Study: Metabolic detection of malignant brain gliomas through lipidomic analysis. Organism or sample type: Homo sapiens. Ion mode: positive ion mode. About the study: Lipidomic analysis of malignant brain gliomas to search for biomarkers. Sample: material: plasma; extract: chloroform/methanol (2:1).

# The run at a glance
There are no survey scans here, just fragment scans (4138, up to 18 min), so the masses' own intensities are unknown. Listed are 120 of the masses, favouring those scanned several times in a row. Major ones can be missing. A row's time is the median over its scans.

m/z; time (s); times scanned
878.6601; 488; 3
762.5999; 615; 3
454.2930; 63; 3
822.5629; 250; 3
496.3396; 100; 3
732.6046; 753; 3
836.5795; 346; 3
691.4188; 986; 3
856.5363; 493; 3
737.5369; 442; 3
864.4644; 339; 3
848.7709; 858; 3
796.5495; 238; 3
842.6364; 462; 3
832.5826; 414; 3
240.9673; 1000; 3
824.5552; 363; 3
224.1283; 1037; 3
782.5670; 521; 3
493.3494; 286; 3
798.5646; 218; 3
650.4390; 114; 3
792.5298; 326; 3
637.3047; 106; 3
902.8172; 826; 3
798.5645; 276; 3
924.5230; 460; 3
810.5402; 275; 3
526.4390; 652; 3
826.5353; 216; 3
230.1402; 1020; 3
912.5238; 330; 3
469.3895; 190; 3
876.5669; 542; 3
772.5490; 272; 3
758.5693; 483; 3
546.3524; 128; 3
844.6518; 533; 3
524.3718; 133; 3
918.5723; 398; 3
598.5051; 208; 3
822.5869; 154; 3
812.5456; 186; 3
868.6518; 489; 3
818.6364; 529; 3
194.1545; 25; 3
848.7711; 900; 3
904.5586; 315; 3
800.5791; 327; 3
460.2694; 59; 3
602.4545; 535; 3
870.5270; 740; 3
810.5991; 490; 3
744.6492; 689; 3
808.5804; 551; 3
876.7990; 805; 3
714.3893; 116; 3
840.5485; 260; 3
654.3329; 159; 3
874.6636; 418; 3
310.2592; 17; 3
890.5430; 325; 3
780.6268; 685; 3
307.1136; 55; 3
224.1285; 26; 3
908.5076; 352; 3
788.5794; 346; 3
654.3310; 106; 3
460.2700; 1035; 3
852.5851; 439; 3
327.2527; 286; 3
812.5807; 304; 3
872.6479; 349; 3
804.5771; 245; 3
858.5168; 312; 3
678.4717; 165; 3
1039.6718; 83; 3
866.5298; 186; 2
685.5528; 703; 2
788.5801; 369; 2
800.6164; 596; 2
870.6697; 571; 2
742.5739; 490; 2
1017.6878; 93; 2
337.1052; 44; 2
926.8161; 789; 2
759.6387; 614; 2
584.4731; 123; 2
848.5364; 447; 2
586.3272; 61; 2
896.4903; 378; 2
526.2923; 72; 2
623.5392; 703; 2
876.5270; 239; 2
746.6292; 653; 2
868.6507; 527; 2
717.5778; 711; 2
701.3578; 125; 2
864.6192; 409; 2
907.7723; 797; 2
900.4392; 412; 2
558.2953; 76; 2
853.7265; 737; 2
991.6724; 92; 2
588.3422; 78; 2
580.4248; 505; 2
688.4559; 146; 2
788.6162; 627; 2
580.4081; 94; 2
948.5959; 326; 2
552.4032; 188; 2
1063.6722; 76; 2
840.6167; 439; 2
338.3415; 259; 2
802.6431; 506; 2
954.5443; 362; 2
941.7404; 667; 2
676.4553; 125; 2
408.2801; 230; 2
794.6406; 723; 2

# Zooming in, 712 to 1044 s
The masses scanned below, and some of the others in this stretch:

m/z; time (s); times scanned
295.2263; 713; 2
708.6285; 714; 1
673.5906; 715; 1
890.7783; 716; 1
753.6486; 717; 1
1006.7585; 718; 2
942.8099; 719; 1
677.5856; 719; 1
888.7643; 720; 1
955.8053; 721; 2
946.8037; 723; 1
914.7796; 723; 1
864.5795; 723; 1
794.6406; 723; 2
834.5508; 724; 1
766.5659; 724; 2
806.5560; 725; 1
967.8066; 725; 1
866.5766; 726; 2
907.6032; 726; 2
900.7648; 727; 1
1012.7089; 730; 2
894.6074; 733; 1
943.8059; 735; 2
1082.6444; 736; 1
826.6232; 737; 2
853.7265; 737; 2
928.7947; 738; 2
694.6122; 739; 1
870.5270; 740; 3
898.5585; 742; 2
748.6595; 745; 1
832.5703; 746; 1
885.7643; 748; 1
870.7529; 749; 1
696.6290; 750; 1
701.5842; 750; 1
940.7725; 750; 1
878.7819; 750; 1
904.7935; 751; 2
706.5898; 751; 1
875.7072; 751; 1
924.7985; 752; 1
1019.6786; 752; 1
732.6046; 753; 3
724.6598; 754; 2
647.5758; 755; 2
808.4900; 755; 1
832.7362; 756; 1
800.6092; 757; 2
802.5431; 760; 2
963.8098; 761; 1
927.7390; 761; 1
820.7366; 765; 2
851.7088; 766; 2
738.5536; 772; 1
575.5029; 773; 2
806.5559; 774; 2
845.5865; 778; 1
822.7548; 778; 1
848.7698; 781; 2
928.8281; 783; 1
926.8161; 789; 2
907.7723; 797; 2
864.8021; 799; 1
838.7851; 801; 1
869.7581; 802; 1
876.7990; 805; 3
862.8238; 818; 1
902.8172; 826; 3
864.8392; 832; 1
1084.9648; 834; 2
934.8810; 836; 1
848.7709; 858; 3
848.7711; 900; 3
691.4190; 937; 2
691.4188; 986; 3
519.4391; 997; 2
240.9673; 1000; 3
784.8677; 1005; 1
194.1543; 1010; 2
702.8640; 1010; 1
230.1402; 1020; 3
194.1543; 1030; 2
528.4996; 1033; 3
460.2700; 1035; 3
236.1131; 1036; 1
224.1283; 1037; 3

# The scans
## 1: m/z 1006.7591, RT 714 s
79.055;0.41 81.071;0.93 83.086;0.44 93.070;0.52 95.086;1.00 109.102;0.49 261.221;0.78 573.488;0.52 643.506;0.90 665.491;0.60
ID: By mass alone: 109.102 C8H13+, 95.086 C7H11+, 93.070 C7H9+, 83.086 C6H11+, 81.071 C6H9+, 79.055 C6H7+. Formula: undetermined. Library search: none.

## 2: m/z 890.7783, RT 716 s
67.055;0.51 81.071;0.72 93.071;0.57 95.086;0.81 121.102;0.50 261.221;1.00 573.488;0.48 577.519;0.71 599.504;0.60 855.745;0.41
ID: Composition C55H104NO7+; not identified further.
Peak assignments:
- 67.055: C5H7+
- 81.071: C6H9+
- 93.071: C7H9+
- 95.086: C7H11+
- 121.102: C9H13+
- 261.221: C18H29O+
- 573.488: C37H65O4+
- 577.519: C37H69O4+
- 855.745: C55H99O6+ loss of H2O + NH3

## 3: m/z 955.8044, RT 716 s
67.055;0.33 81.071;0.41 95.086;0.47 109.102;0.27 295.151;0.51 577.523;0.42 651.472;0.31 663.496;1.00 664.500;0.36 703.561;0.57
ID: Ion formula probably C59H107N2O7+. Another ion of the same compound would help confirm this.
Peak assignments:
- 67.055: C5H7+
- 81.071: C6H9+
- 95.086: C7H11+
- 109.102: C8H13+
- 577.523: C37H69O4+
- 663.496: C38H67N2O7+
- 703.561: C42H75N2O6+

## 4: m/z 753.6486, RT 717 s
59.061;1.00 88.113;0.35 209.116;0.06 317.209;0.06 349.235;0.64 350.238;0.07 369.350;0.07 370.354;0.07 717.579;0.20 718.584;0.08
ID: Ion formula probably C48H85N2O4+. Another ion of the same compound would help confirm this.
Peak assignments:
- 59.061: C2H7N2+
- 88.113: C5H14N+
- 369.350: C22H45N2O2+

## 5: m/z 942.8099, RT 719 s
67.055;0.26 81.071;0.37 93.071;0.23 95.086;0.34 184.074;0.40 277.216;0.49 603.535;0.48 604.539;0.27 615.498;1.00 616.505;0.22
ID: By mass alone: 95.086 C7H11+, 93.071 C7H9+, 81.071 C6H9+, 67.055 C5H7+. Formula: undetermined. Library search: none.

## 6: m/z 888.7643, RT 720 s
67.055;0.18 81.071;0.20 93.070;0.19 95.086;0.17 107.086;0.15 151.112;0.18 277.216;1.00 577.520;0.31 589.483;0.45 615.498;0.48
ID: Ion formula probably C55H102NO7+.
Peak assignments:
- 67.055: C5H7+
- 81.071: C6H9+
- 93.070: C7H9+
- 95.086: C7H11+
- 107.086: C8H11+
- 151.112: C10H15O+
- 277.216: C18H29O2+
- 577.520: C37H69O4+
- 589.483: C37H65O5+
- 615.498: C39H67O5+

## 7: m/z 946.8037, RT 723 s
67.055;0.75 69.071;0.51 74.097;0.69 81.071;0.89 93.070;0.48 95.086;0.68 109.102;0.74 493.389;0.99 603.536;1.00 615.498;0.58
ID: Ion formula probably C58H108NO8+. A better scan would help confirm this.
Peak assignments:
- 67.055: C5H7+
- 69.071: C5H9+
- 81.071: C6H9+
- 93.070: C7H9+
- 95.086: C7H11+
- 109.102: C8H13+
- 493.389: C30H53O5+
- 603.536: C39H71O4+
- 615.498: C39H67O5+

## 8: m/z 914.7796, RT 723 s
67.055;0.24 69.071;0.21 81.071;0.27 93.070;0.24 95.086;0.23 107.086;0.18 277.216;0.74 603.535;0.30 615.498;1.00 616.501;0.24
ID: Ion formula probably C57H104NO7+.
Peak assignments:
- 67.055: C5H7+
- 69.071: C5H9+
- 81.071: C6H9+
- 93.070: C7H9+
- 95.086: C7H11+
- 107.086: C8H11+
- 277.216: C18H29O2+
- 603.535: C39H71O4+
- 615.498: C39H67O5+

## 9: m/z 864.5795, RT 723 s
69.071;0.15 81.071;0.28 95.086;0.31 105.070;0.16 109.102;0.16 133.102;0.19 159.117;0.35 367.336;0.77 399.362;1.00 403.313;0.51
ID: By mass alone: 159.117 C12H15+, 133.102 C10H13+, 109.102 C8H13+, 105.070 C8H9+, 95.086 C7H11+, 81.071 C6H9+, 69.071 C5H9+. Formula: undetermined. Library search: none.

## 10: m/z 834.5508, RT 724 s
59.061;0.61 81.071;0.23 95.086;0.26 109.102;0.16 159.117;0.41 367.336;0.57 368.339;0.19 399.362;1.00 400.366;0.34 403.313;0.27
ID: By mass alone: 159.117 C12H15+, 109.102 C8H13+, 95.086 C7H11+, 81.071 C6H9+, 59.061 C2H7N2+. Formula: undetermined. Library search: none.

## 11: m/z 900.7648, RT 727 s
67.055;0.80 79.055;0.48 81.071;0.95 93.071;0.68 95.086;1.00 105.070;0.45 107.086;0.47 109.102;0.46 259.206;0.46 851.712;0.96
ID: Composition C56H102NO7+; not identified further.
Peak assignments:
- 67.055: C5H7+
- 79.055: C6H7+
- 81.071: C6H9+
- 93.071: C7H9+
- 95.086: C7H11+
- 105.070: C8H9+
- 107.086: C8H11+
- 109.102: C8H13+
- 259.206: C18H27O+
- 851.712: C55H95O6+

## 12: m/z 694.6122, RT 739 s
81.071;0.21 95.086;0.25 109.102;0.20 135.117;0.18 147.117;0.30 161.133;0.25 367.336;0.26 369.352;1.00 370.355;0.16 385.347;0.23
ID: C46H80NO3+; most likely C46H76O3 as [M+NH4]+. No structure assigned. Class: Steroids and steroid derivatives.
Peak assignments:
- 81.071: C6H9+
- 95.086: C7H11+
- 109.102: C8H13+
- 135.117: C10H15+
- 147.117: C11H15+
- 161.133: C12H17+
- 367.336: C27H43+
- 369.352: C27H45+
- 385.347: C27H45O+

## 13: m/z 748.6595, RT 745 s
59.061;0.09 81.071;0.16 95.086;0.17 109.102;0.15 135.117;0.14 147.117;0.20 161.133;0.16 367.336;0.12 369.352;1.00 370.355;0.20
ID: A weak lead: CE 23:4;O, C50H82O3, [M+NH4]+.
Peak assignments:
- 81.071: C6H9+
- 95.086: C7H11+
- 109.102: C8H13+
- 135.117: C10H15+
- 147.117: C11H15+
- 161.133: C12H17+
- 367.336: C27H43+
- 369.352: C27H45+

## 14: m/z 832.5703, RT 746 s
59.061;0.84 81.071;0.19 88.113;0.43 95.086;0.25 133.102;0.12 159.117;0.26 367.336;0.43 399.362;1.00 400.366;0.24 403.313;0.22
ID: By mass alone: 159.117 C12H15+, 133.102 C10H13+, 95.086 C7H11+, 88.113 C5H14N+, 81.071 C6H9+, 59.061 C2H7N2+. Formula: undetermined. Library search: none.

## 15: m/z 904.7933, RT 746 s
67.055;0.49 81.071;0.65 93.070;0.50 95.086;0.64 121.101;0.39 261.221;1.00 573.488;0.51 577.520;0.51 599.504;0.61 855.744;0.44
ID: C56H106NO7+; most likely C56H102O7 as [M+NH4]+. No structure assigned.
Peak assignments:
- 67.055: C5H7+
- 81.071: C6H9+
- 93.070: C7H9+
- 95.086: C7H11+
- 121.101: C9H13+
- 261.221: C18H29O+
- 573.488: C37H65O4+
- 577.520: C37H69O4+
- 855.744: C55H99O6+

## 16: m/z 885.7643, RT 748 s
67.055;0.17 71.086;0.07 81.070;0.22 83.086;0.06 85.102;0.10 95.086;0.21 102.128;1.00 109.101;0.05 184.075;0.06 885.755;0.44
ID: Composition C55H101N2O6+; not identified further. Another ion of the same compound would help confirm this.
Peak assignments:
- 67.055: C5H7+
- 71.086: C5H11+
- 81.070: C6H9+
- 83.086: C6H11+
- 85.102: C6H13+
- 95.086: C7H11+
- 102.128: C6H16N+
- 109.101: C8H13+

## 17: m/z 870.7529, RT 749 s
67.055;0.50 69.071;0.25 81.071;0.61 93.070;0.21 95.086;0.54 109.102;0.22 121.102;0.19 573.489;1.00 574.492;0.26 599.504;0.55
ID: Level 3: TG 52:5 | C55H96O6 | [M+NH4]+.
Peak assignments:
- 67.055: C5H7+
- 69.071: C5H9+
- 81.071: C6H9+
- 93.070: C7H9+
- 95.086: C7H11+
- 109.102: C8H13+
- 121.102: C9H13+
- 573.489: C37H65O4+
- 599.504: C39H67O4+

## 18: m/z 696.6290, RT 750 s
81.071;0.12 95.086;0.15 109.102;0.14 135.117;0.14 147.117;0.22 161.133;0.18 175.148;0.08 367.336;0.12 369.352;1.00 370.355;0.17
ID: C46H82NO3+; most likely C46H78O3 as [M+NH4]+. No structure assigned.
Peak assignments:
- 81.071: C6H9+
- 95.086: C7H11+
- 109.102: C8H13+
- 135.117: C10H15+
- 147.117: C11H15+
- 161.133: C12H17+
- 175.148: C13H19+
- 367.336: C27H43+
- 369.352: C27H45+

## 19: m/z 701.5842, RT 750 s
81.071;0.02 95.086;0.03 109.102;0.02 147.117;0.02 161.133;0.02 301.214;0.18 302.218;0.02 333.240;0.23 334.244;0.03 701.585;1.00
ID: Comes out with scan 18, and the two masses fit one molecule, C46H78O3, as [M+NH4]+ there and [M+Na]+ here. That would make the ion C46H78NaO3+.
Peak assignments:
- 81.071: C6H9+
- 95.086: C7H11+
- 109.102: C8H13+
- 147.117: C11H15+
- 161.133: C12H17+
- 301.214: C18H30NaO2+
- 333.240: C19H34NaO3+
- 701.585: precursor
Structure candidates for C46H78O3 [M+Na]+, most likely first:
- CCCCCC=CCC=CCCCCCCCCOC(=O)OC1CCC2(C)C(=CCC3C2CCC2(C)C(C(C)CCCC(C)C)CCC32)C1 (in silico): 0.09
- CCCCCC=CC=CC(CCCCCCCC(=O)OC)OC1CCC2(C)C(=CCC3C2CCC2(C)C(C(C)CCCC(C)C)CCC32)C1 (in silico): 0.03
- none of these: 0.88

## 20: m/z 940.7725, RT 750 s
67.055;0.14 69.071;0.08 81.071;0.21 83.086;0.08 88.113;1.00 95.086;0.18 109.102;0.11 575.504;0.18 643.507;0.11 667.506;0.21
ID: By mass alone: 109.102 C8H13+, 95.086 C7H11+, 88.113 C5H14N+, 83.086 C6H11+, 81.071 C6H9+, 69.071 C5H9+, 67.055 C5H7+. Formula: undetermined. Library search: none.

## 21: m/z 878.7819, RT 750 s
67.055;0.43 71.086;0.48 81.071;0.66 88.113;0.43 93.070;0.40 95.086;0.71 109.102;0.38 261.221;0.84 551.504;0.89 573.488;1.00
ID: By mass alone: 109.102 C8H13+, 95.086 C7H11+, 93.070 C7H9+, 88.113 C5H14N+, 81.071 C6H9+, 71.086 C5H11+, 67.055 C5H7+. Formula: undetermined. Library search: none.

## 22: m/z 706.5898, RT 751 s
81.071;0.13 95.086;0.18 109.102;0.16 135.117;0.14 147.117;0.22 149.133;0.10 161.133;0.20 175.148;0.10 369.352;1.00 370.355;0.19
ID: By mass alone: 161.133 C12H17+, 149.133 C11H17+, 147.117 C11H15+, 135.117 C10H15+, 109.102 C8H13+, 95.086 C7H11+, 81.071 C6H9+. Ranked ion formulas (unconfirmed): C50H76NO+ 0.14. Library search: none.

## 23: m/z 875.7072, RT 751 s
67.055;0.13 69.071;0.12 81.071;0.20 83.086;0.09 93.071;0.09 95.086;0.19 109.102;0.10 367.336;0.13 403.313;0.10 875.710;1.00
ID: Appears at about the same time as scan 17, and together they fit one molecule, C55H96O6, as [M+NH4]+ there and [M+Na]+ here. So this ion is probably C55H96NaO6+.
Peak assignments:
- 67.055: C5H7+
- 69.071: C5H9+
- 81.071: C6H9+
- 83.086: C6H11+
- 93.071: C7H9+
- 95.086: C7H11+
- 109.102: C8H13+
- 875.710: precursor

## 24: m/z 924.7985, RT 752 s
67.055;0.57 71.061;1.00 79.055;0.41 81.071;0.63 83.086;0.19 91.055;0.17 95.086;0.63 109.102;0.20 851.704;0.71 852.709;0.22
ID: Ion formula probably C59H106NO6+.
Peak assignments:
- 67.055: C5H7+
- 79.055: C6H7+
- 81.071: C6H9+
- 83.086: C6H11+
- 91.055: C7H7+
- 95.086: C7H11+
- 109.102: C8H13+

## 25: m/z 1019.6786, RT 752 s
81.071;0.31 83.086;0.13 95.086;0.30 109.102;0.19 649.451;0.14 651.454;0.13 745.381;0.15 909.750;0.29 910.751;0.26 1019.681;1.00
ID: By mass alone: 109.102 C8H13+, 95.086 C7H11+, 83.086 C6H11+, 81.071 C6H9+. Formula: undetermined. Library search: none.

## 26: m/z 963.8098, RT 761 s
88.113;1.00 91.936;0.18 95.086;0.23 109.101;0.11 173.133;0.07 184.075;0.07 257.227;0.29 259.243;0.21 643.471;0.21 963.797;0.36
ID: Composition C61H107N2O6+; not identified further. Another ion of the same compound would help confirm this.
Peak assignments:
- 88.113: C5H14N+
- 95.086: C7H11+
- 109.101: C8H13+
- 173.133: C13H17+
- 257.227: C19H29+
- 259.243: C19H31+
- 643.471: C38H63N2O6+

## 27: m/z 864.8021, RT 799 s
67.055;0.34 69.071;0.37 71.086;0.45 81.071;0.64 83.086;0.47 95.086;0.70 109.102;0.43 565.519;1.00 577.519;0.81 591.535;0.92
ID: Lipid: TG 51:1 (C54H102O6, [M+NH4]+).
Peak assignments:
- 67.055: C5H7+
- 69.071: C5H9+
- 71.086: C5H11+
- 81.071: C6H9+
- 83.086: C6H11+
- 95.086: C7H11+
- 109.102: C8H13+
- 565.519: C36H69O4+
- 577.519: C37H69O4+
- 591.535: C38H71O4+

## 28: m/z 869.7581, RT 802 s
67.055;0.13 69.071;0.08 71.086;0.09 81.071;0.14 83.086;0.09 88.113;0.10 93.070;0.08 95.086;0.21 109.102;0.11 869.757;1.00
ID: Comes out with scan 27, and together they fit one molecule, C54H102O6, as [M+NH4]+ there and [M+Na]+ here. The ion is then C54H102NaO6+.
Peak assignments:
- 67.055: C5H7+
- 69.071: C5H9+
- 71.086: C5H11+
- 81.071: C6H9+
- 83.086: C6H11+
- 93.070: C7H9+
- 95.086: C7H11+
- 109.102: C8H13+
- 869.757: precursor

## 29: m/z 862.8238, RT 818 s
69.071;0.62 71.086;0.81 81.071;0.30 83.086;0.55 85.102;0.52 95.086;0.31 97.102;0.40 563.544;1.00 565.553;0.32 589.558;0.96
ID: Composition C55H108NO5+; not identified further. Class: Glycerolipids.
Peak assignments:
- 69.071: C5H9+
- 71.086: C5H11+
- 81.071: C6H9+
- 83.086: C6H11+
- 85.102: C6H13+
- 95.086: C7H11+
- 97.102: C7H13+
- 563.544: C37H71O3+
- 589.558: C39H73O3+

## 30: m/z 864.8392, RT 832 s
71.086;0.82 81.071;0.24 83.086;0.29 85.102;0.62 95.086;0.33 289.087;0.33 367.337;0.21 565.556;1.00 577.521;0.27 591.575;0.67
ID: Composition C55H110NO5+; not identified further. Class: Glycerolipids.
Peak assignments:
- 71.086: C5H11+
- 81.071: C6H9+
- 83.086: C6H11+
- 85.102: C6H13+
- 95.086: C7H11+
- 367.337: C27H43+
- 565.556: C37H73O3+
- 591.575: C39H75O3+

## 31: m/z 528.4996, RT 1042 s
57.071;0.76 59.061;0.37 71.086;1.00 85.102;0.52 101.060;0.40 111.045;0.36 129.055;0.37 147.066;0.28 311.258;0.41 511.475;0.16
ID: C32H66NO4+; most likely C32H62O4 as [M+NH4]+. No structure assigned. Class: Fatty Acyls.
Peak assignments:
- 57.071: C4H9+
- 71.086: C5H11+
- 85.102: C6H13+
- 101.060: C5H9O2+
- 111.045: C6H7O2+
- 129.055: C6H9O3+
- 147.066: C6H11O4+
- 511.475: C32H63O4+ loss of NH3
Structure candidates for C32H62O4 [M+NH4]+, most likely first:
- bis(11-methyldodecyl) hexanedioate, CC(C)CCCCCCCCCCOC(=O)CCCCC(=O)OCCCCCCCCCCC(C)C: 0.16
- ditridecyl hexanedioate, CCCCCCCCCCCCCOC(=O)CCCCC(=O)OCCCCCCCCCCCCC: 0.12
- none of these: 0.72

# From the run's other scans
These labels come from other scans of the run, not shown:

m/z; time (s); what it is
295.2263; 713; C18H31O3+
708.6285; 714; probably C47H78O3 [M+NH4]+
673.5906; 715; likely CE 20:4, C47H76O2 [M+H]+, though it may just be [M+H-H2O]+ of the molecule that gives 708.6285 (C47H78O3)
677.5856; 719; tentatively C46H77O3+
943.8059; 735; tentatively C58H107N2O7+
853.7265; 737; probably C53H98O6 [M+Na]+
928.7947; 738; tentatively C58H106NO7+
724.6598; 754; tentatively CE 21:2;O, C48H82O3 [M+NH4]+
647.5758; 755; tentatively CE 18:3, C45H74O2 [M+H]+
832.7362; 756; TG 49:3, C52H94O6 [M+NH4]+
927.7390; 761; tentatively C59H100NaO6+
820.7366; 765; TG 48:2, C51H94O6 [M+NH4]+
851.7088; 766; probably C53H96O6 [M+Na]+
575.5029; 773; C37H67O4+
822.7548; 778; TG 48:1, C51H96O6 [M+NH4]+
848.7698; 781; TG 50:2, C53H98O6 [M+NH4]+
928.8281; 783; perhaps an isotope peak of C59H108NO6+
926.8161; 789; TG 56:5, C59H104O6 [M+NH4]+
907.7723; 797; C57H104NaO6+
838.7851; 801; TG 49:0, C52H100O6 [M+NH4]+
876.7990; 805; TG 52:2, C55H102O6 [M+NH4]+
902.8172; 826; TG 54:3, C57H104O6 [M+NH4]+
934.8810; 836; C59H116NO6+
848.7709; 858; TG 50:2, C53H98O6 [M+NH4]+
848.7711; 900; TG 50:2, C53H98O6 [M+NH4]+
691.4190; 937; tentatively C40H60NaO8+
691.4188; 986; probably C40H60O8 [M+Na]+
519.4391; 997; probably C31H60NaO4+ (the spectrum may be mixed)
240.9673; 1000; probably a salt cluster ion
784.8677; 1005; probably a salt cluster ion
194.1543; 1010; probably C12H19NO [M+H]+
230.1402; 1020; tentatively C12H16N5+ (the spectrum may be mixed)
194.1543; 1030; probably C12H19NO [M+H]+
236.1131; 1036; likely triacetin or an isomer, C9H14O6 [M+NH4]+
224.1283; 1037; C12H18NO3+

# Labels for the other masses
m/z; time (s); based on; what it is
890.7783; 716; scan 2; C55H104NO7+
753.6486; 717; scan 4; tentatively C48H85N2O4+
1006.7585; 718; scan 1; not assigned
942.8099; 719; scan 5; not assigned
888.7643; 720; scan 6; tentatively C55H102NO7+
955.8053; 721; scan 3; tentatively C59H107N2O7+
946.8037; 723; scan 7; tentatively C58H108NO8+
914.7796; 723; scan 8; tentatively C57H104NO7+
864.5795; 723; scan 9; not assigned
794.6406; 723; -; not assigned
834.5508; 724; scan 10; not assigned
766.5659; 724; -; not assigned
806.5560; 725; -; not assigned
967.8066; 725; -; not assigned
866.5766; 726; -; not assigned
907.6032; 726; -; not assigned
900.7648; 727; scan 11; C56H102NO7+
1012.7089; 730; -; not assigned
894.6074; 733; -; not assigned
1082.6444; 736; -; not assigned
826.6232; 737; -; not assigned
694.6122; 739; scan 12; probably C46H76O3 [M+NH4]+
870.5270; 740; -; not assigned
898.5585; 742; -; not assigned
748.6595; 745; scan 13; tentatively CE 23:4;O, C50H82O3 [M+NH4]+
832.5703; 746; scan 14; not assigned
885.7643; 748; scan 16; probably C55H101N2O6+
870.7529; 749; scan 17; TG 52:5, C55H96O6 [M+NH4]+
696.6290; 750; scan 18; probably C46H78O3 [M+NH4]+
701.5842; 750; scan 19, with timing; probably [M+Na]+ of the molecule that gives 696.6290 (C46H78O3)
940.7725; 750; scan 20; not assigned
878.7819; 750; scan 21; not assigned
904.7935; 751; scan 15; probably C56H102O7 [M+NH4]+
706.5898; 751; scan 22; not assigned
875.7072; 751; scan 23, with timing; probably [M+Na]+ of the molecule that gives 870.7529 (TG 52:5)
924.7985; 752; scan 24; tentatively C59H106NO6+
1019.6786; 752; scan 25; not assigned
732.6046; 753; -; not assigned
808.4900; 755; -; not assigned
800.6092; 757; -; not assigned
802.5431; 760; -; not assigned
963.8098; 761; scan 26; probably C61H107N2O6+
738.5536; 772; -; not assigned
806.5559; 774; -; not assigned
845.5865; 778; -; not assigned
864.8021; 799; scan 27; TG 51:1, C54H102O6 [M+NH4]+
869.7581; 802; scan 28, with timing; probably [M+Na]+ of the molecule that gives 864.8021 (TG 51:1)
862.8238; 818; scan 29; C55H108NO5+
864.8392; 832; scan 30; C55H110NO5+
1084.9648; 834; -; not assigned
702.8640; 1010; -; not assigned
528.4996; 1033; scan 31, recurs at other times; probably C32H62O4 [M+NH4]+ (perhaps background, or a peak's tail)
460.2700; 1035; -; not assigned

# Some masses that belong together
- At 749 s, 2 masses probably come from one molecule, TG 52:5 (C55H96O6): 870.7529 [M+NH4]+ and 875.7072 [M+Na]+.
- At 750 s, 2 masses probably come from one molecule, C46H78O3: 696.6290 [M+NH4]+ and 701.5842 [M+Na]+.
- At 799 s, 2 masses probably come from one molecule, TG 51:1 (C54H102O6): 864.8021 [M+NH4]+ and 869.7581 [M+Na]+.